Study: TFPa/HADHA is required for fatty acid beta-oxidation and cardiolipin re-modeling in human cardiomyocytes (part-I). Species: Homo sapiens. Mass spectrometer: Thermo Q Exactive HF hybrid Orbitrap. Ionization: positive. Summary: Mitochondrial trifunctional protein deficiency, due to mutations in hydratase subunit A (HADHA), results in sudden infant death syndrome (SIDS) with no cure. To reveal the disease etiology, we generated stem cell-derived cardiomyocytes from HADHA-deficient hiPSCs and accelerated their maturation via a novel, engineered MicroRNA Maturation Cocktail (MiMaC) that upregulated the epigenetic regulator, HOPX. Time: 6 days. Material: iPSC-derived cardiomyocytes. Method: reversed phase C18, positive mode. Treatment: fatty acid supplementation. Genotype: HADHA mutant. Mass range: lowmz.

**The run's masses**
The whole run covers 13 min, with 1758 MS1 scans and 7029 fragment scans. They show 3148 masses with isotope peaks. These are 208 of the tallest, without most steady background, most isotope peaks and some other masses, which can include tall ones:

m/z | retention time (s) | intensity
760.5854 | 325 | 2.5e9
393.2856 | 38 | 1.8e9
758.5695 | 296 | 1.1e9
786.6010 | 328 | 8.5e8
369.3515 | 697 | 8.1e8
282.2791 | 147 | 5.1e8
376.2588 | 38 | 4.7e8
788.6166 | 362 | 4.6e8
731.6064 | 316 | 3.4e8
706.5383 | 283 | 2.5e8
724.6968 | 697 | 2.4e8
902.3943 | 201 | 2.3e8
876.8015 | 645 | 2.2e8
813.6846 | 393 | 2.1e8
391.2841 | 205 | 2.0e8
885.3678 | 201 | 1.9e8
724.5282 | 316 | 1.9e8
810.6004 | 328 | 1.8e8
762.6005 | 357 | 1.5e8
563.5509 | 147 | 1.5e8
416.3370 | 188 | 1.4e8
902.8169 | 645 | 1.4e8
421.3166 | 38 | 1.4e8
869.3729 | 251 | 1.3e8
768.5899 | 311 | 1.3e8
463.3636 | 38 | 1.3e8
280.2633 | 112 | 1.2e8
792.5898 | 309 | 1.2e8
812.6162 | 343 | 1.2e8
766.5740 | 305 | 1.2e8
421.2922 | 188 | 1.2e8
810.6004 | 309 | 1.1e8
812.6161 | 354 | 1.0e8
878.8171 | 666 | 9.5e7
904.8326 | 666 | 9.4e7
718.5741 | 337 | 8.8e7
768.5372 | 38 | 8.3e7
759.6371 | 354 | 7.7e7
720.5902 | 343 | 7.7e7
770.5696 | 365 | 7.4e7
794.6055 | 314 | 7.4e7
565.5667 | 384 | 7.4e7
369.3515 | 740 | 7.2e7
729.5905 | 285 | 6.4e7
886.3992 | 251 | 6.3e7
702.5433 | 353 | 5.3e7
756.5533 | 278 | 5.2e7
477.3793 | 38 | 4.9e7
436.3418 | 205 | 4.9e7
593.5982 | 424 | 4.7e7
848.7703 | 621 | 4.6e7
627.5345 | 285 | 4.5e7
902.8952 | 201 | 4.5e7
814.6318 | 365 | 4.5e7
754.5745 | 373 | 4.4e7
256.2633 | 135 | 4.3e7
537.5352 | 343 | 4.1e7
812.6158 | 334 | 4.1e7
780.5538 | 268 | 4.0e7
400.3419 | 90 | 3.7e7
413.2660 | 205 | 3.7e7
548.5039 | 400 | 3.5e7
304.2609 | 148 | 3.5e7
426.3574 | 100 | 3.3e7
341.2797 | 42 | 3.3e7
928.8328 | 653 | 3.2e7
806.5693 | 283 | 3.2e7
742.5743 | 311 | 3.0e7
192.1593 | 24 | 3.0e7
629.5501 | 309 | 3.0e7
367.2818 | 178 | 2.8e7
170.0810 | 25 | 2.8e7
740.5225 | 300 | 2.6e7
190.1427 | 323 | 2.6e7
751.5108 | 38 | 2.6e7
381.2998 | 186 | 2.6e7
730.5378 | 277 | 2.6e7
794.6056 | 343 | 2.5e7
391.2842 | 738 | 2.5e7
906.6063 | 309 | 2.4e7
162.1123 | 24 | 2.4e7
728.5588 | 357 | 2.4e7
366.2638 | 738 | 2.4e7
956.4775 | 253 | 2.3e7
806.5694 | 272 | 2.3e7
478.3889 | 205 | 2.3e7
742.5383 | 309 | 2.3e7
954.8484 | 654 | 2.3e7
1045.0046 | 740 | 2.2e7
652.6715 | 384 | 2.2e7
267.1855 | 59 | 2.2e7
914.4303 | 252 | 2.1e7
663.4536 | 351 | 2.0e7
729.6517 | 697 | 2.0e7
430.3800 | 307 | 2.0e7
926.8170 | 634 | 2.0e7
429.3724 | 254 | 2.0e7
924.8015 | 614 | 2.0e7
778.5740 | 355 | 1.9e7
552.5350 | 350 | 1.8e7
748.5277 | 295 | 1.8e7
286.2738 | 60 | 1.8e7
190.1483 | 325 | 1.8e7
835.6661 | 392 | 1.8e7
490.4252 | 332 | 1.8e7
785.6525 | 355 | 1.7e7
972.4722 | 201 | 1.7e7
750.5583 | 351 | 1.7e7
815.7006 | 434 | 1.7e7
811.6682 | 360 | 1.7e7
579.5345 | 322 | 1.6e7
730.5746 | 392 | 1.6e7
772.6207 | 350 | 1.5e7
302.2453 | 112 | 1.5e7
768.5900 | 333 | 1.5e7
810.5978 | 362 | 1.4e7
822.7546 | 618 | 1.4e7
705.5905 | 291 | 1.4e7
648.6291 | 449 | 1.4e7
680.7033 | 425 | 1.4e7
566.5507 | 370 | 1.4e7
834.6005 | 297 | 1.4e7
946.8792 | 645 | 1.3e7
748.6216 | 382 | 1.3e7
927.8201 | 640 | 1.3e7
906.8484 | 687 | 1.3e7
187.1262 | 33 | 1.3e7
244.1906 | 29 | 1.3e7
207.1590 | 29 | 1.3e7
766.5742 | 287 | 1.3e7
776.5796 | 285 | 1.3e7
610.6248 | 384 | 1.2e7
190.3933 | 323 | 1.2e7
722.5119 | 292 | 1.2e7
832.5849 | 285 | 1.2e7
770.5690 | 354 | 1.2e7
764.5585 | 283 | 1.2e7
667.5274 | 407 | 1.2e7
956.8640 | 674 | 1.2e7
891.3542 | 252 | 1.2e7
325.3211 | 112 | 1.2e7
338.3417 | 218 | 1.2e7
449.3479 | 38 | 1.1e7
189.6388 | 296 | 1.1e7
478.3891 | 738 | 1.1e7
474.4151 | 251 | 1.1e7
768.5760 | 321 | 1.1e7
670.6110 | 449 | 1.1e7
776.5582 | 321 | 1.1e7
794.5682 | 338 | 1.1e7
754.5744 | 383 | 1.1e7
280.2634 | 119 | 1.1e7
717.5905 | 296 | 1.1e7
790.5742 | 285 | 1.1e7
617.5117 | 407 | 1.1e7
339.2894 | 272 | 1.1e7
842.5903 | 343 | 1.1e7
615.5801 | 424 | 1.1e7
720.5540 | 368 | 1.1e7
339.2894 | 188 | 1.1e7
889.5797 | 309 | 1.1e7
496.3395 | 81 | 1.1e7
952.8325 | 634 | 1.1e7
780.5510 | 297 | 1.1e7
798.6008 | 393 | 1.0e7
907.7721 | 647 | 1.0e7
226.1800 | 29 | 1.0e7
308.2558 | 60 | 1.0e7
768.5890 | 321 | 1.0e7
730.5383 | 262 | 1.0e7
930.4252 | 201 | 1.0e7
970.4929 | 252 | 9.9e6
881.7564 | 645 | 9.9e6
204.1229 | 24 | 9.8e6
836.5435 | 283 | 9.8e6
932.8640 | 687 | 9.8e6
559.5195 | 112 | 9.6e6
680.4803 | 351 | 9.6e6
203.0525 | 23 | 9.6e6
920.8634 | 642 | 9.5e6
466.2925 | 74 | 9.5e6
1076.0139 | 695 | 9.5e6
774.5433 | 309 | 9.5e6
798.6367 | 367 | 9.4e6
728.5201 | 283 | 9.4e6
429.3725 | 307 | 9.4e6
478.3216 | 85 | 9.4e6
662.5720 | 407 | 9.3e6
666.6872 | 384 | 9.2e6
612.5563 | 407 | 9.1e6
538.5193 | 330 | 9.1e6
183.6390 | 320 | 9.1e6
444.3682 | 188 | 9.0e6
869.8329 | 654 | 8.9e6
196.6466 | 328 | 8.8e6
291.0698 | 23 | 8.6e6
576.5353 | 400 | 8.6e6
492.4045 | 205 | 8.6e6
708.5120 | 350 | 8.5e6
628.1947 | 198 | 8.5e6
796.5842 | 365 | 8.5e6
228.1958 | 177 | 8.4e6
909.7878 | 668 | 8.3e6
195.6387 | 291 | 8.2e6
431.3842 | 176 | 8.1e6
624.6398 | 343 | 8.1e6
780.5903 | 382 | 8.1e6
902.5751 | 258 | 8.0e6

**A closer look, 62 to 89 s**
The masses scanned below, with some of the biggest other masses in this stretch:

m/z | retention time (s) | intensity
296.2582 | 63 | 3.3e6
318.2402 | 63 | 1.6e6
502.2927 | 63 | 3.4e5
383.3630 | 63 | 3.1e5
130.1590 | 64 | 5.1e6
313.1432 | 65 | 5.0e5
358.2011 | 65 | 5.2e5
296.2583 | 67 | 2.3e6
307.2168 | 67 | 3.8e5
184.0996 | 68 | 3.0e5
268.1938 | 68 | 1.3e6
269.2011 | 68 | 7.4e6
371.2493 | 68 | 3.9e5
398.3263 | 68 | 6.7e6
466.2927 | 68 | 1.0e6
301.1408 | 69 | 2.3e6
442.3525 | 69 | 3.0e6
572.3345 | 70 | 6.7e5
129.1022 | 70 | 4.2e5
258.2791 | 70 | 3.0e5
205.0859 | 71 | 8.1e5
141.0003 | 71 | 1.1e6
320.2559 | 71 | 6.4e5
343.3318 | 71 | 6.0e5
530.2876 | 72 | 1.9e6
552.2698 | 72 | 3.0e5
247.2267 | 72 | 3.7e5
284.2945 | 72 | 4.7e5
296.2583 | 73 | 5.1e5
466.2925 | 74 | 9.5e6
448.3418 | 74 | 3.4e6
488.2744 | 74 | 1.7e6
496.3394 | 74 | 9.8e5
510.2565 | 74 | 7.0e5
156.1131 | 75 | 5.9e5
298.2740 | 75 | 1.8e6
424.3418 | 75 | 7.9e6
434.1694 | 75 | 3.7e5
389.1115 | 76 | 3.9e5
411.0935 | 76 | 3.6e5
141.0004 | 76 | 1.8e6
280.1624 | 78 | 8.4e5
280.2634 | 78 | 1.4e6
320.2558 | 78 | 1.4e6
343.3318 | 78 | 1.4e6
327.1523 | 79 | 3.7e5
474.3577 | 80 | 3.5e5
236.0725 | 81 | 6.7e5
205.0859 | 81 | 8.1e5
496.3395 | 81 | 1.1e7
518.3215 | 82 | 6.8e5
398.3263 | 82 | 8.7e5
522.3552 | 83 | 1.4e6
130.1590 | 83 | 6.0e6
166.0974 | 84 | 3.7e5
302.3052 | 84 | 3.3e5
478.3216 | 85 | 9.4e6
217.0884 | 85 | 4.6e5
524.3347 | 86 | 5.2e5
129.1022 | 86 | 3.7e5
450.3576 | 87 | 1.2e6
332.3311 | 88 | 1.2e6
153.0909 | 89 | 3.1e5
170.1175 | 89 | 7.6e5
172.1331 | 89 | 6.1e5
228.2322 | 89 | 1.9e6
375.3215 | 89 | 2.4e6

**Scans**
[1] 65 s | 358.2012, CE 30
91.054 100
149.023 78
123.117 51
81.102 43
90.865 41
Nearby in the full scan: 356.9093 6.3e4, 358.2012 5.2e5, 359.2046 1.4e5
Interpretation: Peaks explained: 149.023 C8H5O3+, 91.054 C7H7+. Composition C21H28NO4+; not identified further. Confidence 0.98.

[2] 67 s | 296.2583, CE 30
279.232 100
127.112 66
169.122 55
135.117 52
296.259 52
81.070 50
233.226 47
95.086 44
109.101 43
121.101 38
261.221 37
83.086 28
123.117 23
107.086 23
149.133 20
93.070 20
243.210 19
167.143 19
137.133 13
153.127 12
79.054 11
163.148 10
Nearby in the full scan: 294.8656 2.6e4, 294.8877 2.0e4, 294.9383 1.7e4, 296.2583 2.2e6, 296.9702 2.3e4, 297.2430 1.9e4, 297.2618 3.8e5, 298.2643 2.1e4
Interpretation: Peaks explained: 279.232 C18H31O2+, 169.122 C10H17O2+, 127.112 C8H15O+. Composition C18H34NO2+; not identified further. Confidence 0.98.

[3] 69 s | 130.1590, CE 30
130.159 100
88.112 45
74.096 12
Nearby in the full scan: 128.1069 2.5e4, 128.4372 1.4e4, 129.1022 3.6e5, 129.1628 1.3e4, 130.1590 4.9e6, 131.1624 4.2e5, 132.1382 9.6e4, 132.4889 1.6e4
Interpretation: Mass differences fit C3H6 to 88.112, C4H8 to 74.096. Peaks explained: 88.112 C5H14N+, 74.096 C4H12N+. Composition C8H20N+; not identified further. Confidence 1.00. Class: Organonitrogen compounds.

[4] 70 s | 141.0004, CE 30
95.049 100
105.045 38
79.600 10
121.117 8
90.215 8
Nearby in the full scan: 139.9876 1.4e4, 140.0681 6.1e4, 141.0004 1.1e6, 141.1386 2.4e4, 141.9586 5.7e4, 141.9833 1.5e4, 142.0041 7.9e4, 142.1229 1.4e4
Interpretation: Composition C6H5O2S+; not identified further. This scan alone may not settle the call. Much of the strong signal is not assigned to this ion.

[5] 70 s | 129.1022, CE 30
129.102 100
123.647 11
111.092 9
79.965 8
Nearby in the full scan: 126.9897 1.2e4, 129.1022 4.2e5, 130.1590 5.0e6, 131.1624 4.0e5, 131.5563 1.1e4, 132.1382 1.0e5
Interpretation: Mass differences fit H2O to 111.092. Composition C6H13N2O+; not identified further. This scan alone may not settle the call.

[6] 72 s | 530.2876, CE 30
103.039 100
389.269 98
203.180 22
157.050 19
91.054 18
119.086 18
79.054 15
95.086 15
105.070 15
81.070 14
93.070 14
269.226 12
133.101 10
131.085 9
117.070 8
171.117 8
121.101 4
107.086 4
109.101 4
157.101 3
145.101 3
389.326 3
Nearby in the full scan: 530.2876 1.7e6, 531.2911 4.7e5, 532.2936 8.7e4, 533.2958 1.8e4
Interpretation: Fragments: 389.269 C24H37O4+, 203.180 C15H23+, 157.050 C7H9O4+, 119.086 C9H11+, 103.039 C4H7O3+, 91.054 C7H7+. Composition C26H45NO8P+; not identified further. Confidence 0.98. Class: Glycerophospholipids.

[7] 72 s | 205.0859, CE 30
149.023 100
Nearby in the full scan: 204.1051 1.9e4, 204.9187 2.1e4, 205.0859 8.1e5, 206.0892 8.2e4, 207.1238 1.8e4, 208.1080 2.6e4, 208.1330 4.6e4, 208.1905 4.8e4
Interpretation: Mass differences fit C4H8 to 149.023. Composition C12H13O3+; not identified further. Confidence 0.98.

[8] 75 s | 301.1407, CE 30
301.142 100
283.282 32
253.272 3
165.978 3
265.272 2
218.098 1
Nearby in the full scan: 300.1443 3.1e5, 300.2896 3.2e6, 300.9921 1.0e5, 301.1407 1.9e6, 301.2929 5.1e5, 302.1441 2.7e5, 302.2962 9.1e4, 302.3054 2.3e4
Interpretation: Composition C16H22NaO4+; not identified further. This ion alone may not settle the call.

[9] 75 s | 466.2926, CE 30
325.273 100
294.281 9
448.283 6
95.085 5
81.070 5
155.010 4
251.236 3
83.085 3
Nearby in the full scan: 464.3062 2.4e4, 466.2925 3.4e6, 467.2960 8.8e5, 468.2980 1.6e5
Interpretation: Peaks explained: 448.283 C22H43NO6P+, 325.273 C20H37O3+, 95.085 C7H11+, 81.070 C6H9+. Lipid: LPE 17:1 (C22H44NO7P, [M+H]+).

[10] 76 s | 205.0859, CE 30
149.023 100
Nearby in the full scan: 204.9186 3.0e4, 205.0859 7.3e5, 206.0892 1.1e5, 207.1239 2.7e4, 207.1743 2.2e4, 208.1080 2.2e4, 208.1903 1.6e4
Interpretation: Mass differences fit C4H8 to 149.023. Composition C12H13O3+; not identified further. Confidence 0.99.

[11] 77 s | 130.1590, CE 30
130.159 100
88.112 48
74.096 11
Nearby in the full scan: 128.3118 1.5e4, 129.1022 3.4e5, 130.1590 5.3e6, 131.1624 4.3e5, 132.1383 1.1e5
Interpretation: Mass differences fit C3H6 to 88.112, C4H8 to 74.096. Assigned ions: 88.112 C5H14N+, 74.096 C4H12N+. Composition C8H20N+; not identified further. Confidence 1.00. Class: Organonitrogen compounds.

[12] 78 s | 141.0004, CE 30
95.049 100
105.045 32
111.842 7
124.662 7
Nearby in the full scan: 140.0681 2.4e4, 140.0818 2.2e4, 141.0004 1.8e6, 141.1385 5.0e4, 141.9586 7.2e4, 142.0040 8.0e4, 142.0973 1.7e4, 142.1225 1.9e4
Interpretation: Composition C6H5O2S+; not identified further. This scan alone may not settle the call. Much of the strong signal is not assigned to this ion.

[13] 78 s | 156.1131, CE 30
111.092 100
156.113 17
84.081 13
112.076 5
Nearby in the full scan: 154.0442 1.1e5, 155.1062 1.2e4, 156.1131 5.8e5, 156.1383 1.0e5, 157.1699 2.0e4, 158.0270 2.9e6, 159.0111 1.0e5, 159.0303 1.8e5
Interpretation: Mass differences fit CH3NO to 111.092. Assigned product ions: 112.076 C6H10NO+, 111.092 C6H11N2+, 84.081 C5H10N+. Ion C7H14N3O+, likely [M+H]+ of C7H13N3O; structure open. Confidence 0.71. Class: Carboxylic acids and derivatives.

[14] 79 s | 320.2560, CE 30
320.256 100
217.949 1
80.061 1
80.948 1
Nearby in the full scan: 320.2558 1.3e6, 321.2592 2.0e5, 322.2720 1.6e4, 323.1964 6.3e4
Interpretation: Composition C18H35NNaO2+; not identified further. This ion alone may not settle the call.

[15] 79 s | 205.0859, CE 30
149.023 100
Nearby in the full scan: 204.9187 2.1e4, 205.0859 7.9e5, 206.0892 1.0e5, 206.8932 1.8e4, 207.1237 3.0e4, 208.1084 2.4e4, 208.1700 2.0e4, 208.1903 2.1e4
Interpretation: Mass differences fit C4H8 to 149.023. Composition C12H13O3+; not identified further. Confidence 0.99.

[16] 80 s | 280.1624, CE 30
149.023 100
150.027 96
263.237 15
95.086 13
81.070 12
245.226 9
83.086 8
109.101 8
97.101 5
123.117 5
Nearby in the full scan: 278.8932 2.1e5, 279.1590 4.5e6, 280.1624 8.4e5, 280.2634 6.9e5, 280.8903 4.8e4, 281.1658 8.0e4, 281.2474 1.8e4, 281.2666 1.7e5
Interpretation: Tentatively Dibutyl phthalate, CCCCOC(=O)c1ccccc1C(=O)OCCCC or a related isomer (C16H22O4, [M+H]+). Confidence 0.54. Class: Benzene and substituted derivatives. What was isolated is the M+1 isotope of that ion.

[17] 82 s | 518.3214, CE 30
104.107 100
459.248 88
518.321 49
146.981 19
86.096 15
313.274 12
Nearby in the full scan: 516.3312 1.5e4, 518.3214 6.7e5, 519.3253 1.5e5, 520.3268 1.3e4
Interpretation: Assigned ions: 459.248 C21H41NaO7P+, 146.981 C2H5NaO4P+, 104.107 C5H14NO+, 86.096 C5H12N+. Lipid LPC 16:0 (C24H50NO7P, [M+Na]+), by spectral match. (lysophosphatidylcholine)

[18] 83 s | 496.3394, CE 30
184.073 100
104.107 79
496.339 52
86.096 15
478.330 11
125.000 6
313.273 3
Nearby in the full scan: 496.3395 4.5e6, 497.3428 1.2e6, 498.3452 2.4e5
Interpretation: Comes out with scan 17, and the two masses fit one molecule, C24H50NO7P, as [M+Na]+ there and [M+H]+ here. Fragment formulas: 184.073 C5H15NO4P+, 104.107 C5H14NO+. Fragments are those of a lysophosphatidylcholine. Mass fits LPC 16:0, C24H50NO7P, as [M+H]+.

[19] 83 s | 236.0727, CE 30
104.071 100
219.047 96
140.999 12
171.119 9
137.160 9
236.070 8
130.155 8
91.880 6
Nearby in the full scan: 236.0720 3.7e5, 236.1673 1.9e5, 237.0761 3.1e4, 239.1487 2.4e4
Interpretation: Mass differences fit NH3 to 219.047. Low-mass fragments fit 104.071 C4H10NO2+.

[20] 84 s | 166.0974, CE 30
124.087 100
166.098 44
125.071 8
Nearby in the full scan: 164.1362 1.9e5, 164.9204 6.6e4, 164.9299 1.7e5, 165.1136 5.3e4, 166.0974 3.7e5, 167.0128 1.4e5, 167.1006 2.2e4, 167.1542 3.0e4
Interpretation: Mass differences fit C2H2O to 124.087. Peaks explained: 125.071 C6H9N2O+, 124.087 C6H10N3+. Ion C8H12N3O+, likely [M+H]+ of C8H11N3O; structure open. Confidence 0.98.
Structure candidates for C8H11N3O [M+H]+, most likely first:
0.15 N-(4,6-dimethylpyrimidin-2-yl)acetamide, CC(=O)Nc1nc(C)cc(C)n1
0.85 none of these

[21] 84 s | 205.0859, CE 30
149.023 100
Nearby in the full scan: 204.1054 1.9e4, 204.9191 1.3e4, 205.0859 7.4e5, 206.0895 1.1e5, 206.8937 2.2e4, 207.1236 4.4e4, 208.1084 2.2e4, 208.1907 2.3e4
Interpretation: Mass differences fit C4H8 to 149.023. Composition C12H13O3+; not identified further. Confidence 0.99.

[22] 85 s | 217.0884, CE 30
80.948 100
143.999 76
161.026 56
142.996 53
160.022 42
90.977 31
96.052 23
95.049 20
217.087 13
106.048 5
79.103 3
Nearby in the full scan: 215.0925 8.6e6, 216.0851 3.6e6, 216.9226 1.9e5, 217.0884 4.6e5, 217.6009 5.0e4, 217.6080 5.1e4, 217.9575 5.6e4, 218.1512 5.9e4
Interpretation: Mass differences fit C4H8 to 161.026. Low-mass fragments fit 95.049 C6H7O+.

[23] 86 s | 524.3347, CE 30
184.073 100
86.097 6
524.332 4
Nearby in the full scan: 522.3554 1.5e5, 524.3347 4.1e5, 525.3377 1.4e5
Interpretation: Assigned ions: 184.073 C5H15NO4P+, 86.097 C5H12N+. Ion C25H51NO8P+, likely [M+H]+ of C25H50NO8P; structure open. Confidence 0.82. Class: Glycerophospholipids.

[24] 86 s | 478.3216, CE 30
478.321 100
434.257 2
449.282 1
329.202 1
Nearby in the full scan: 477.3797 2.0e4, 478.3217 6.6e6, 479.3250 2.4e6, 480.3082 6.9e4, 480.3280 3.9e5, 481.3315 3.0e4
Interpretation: Ion C33H40N3+, likely [M+H]+ of C33H39N3; structure open.

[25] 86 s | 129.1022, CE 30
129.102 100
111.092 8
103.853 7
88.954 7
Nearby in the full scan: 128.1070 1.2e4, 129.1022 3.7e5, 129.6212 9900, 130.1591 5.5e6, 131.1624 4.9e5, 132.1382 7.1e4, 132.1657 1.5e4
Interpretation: Mass differences fit H2O to 111.092. Ion C6H13N2O+, likely [M+H]+ of C6H12N2O; structure open.

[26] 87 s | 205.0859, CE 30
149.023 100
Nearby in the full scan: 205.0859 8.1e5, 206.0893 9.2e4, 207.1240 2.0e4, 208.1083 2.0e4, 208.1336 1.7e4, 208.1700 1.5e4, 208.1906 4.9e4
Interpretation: Mass differences fit C4H8 to 149.023. Composition C12H13O3+; not identified further. May be an in-source fragment. Confidence 0.99.

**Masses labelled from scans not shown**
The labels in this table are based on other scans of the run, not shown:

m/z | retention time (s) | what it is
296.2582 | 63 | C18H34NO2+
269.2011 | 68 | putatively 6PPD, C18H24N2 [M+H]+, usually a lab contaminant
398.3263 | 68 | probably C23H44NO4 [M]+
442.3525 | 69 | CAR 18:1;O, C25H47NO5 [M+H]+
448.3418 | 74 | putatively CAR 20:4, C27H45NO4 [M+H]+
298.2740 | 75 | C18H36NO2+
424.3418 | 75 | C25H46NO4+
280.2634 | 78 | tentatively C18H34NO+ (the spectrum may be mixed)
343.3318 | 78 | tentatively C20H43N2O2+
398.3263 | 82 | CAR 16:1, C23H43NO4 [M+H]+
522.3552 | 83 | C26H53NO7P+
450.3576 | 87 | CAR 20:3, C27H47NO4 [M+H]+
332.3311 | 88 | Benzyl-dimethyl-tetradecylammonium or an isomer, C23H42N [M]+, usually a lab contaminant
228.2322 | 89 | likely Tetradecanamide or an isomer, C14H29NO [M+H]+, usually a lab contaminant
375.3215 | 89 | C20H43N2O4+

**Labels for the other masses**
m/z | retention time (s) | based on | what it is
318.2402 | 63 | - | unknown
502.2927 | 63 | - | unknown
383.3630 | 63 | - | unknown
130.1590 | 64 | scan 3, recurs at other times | C8H20N+ (perhaps background, or a peak's tail)
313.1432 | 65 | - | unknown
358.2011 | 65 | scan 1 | C21H28NO4+
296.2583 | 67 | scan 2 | C18H34NO2+
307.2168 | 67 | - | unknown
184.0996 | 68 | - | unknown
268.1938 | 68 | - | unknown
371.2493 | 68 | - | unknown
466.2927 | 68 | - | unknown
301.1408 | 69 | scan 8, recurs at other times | probably C16H22NaO4+ (perhaps background, or a peak's tail)
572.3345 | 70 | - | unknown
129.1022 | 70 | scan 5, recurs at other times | probably C6H13N2O+ (perhaps background, or a peak's tail)
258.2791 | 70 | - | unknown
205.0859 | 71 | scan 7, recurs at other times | C12H13O3+ (perhaps background, or a peak's tail)
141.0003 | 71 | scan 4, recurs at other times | probably C6H5O2S+ (the spectrum may be mixed) (perhaps background, or a peak's tail)
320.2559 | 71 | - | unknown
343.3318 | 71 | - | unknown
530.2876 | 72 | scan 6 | C26H45NO8P+
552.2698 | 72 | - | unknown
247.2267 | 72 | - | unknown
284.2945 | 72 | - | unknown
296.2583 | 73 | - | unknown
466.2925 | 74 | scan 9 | LPE 17:1, C22H44NO7P [M+H]+
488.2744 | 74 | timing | probably [M+Na]+ of the molecule that gives 466.2925 (LPE 17:1)
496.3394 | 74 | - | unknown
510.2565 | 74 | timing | probably [M+2Na-H]+ of the molecule that gives 466.2925 (LPE 17:1)
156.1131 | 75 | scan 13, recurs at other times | probably C7H13N3O [M+H]+ (perhaps background, or a peak's tail)
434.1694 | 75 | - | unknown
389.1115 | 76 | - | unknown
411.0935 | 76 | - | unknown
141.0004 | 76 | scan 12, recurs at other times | probably C6H5O2S+ (the spectrum may be mixed) (perhaps background, or a peak's tail)
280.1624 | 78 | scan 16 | perhaps an isotope peak of C16H23O4+
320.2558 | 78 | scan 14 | probably C18H35NNaO2+
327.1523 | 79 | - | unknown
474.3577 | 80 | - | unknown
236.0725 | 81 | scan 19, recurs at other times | unknown (perhaps background, or a peak's tail)
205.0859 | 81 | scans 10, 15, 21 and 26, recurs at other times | C12H13O3+ (perhaps background, or a peak's tail)
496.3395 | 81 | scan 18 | LPC 16:0, C24H50NO7P [M+H]+
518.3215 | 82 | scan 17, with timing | probably [M+Na]+ of the molecule that gives 496.3395 (LPC 16:0)
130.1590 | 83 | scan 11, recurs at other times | C8H20N+ (perhaps background, or a peak's tail)
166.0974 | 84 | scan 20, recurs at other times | probably C8H11N3O [M+H]+ (perhaps background, or a peak's tail)
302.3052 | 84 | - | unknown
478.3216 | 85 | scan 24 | probably C33H39N3 [M+H]+
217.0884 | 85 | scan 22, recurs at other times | unknown (perhaps background, or a peak's tail)
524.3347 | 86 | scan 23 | probably C25H50NO8P [M+H]+
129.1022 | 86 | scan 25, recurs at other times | probably C6H12N2O [M+H]+ (perhaps background, or a peak's tail)
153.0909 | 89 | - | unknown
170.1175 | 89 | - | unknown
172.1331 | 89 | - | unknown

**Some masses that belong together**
- At 74 s, 3 masses probably come from one molecule, LPE 17:1 (C22H44NO7P): 466.2925 [M+H]+, 488.2744 [M+Na]+ and 510.2565 [M+2Na-H]+.
- At 81 s, 2 masses probably come from one molecule, LPC 16:0 (C24H50NO7P): 496.3395 [M+H]+ and 518.3215 [M+Na]+.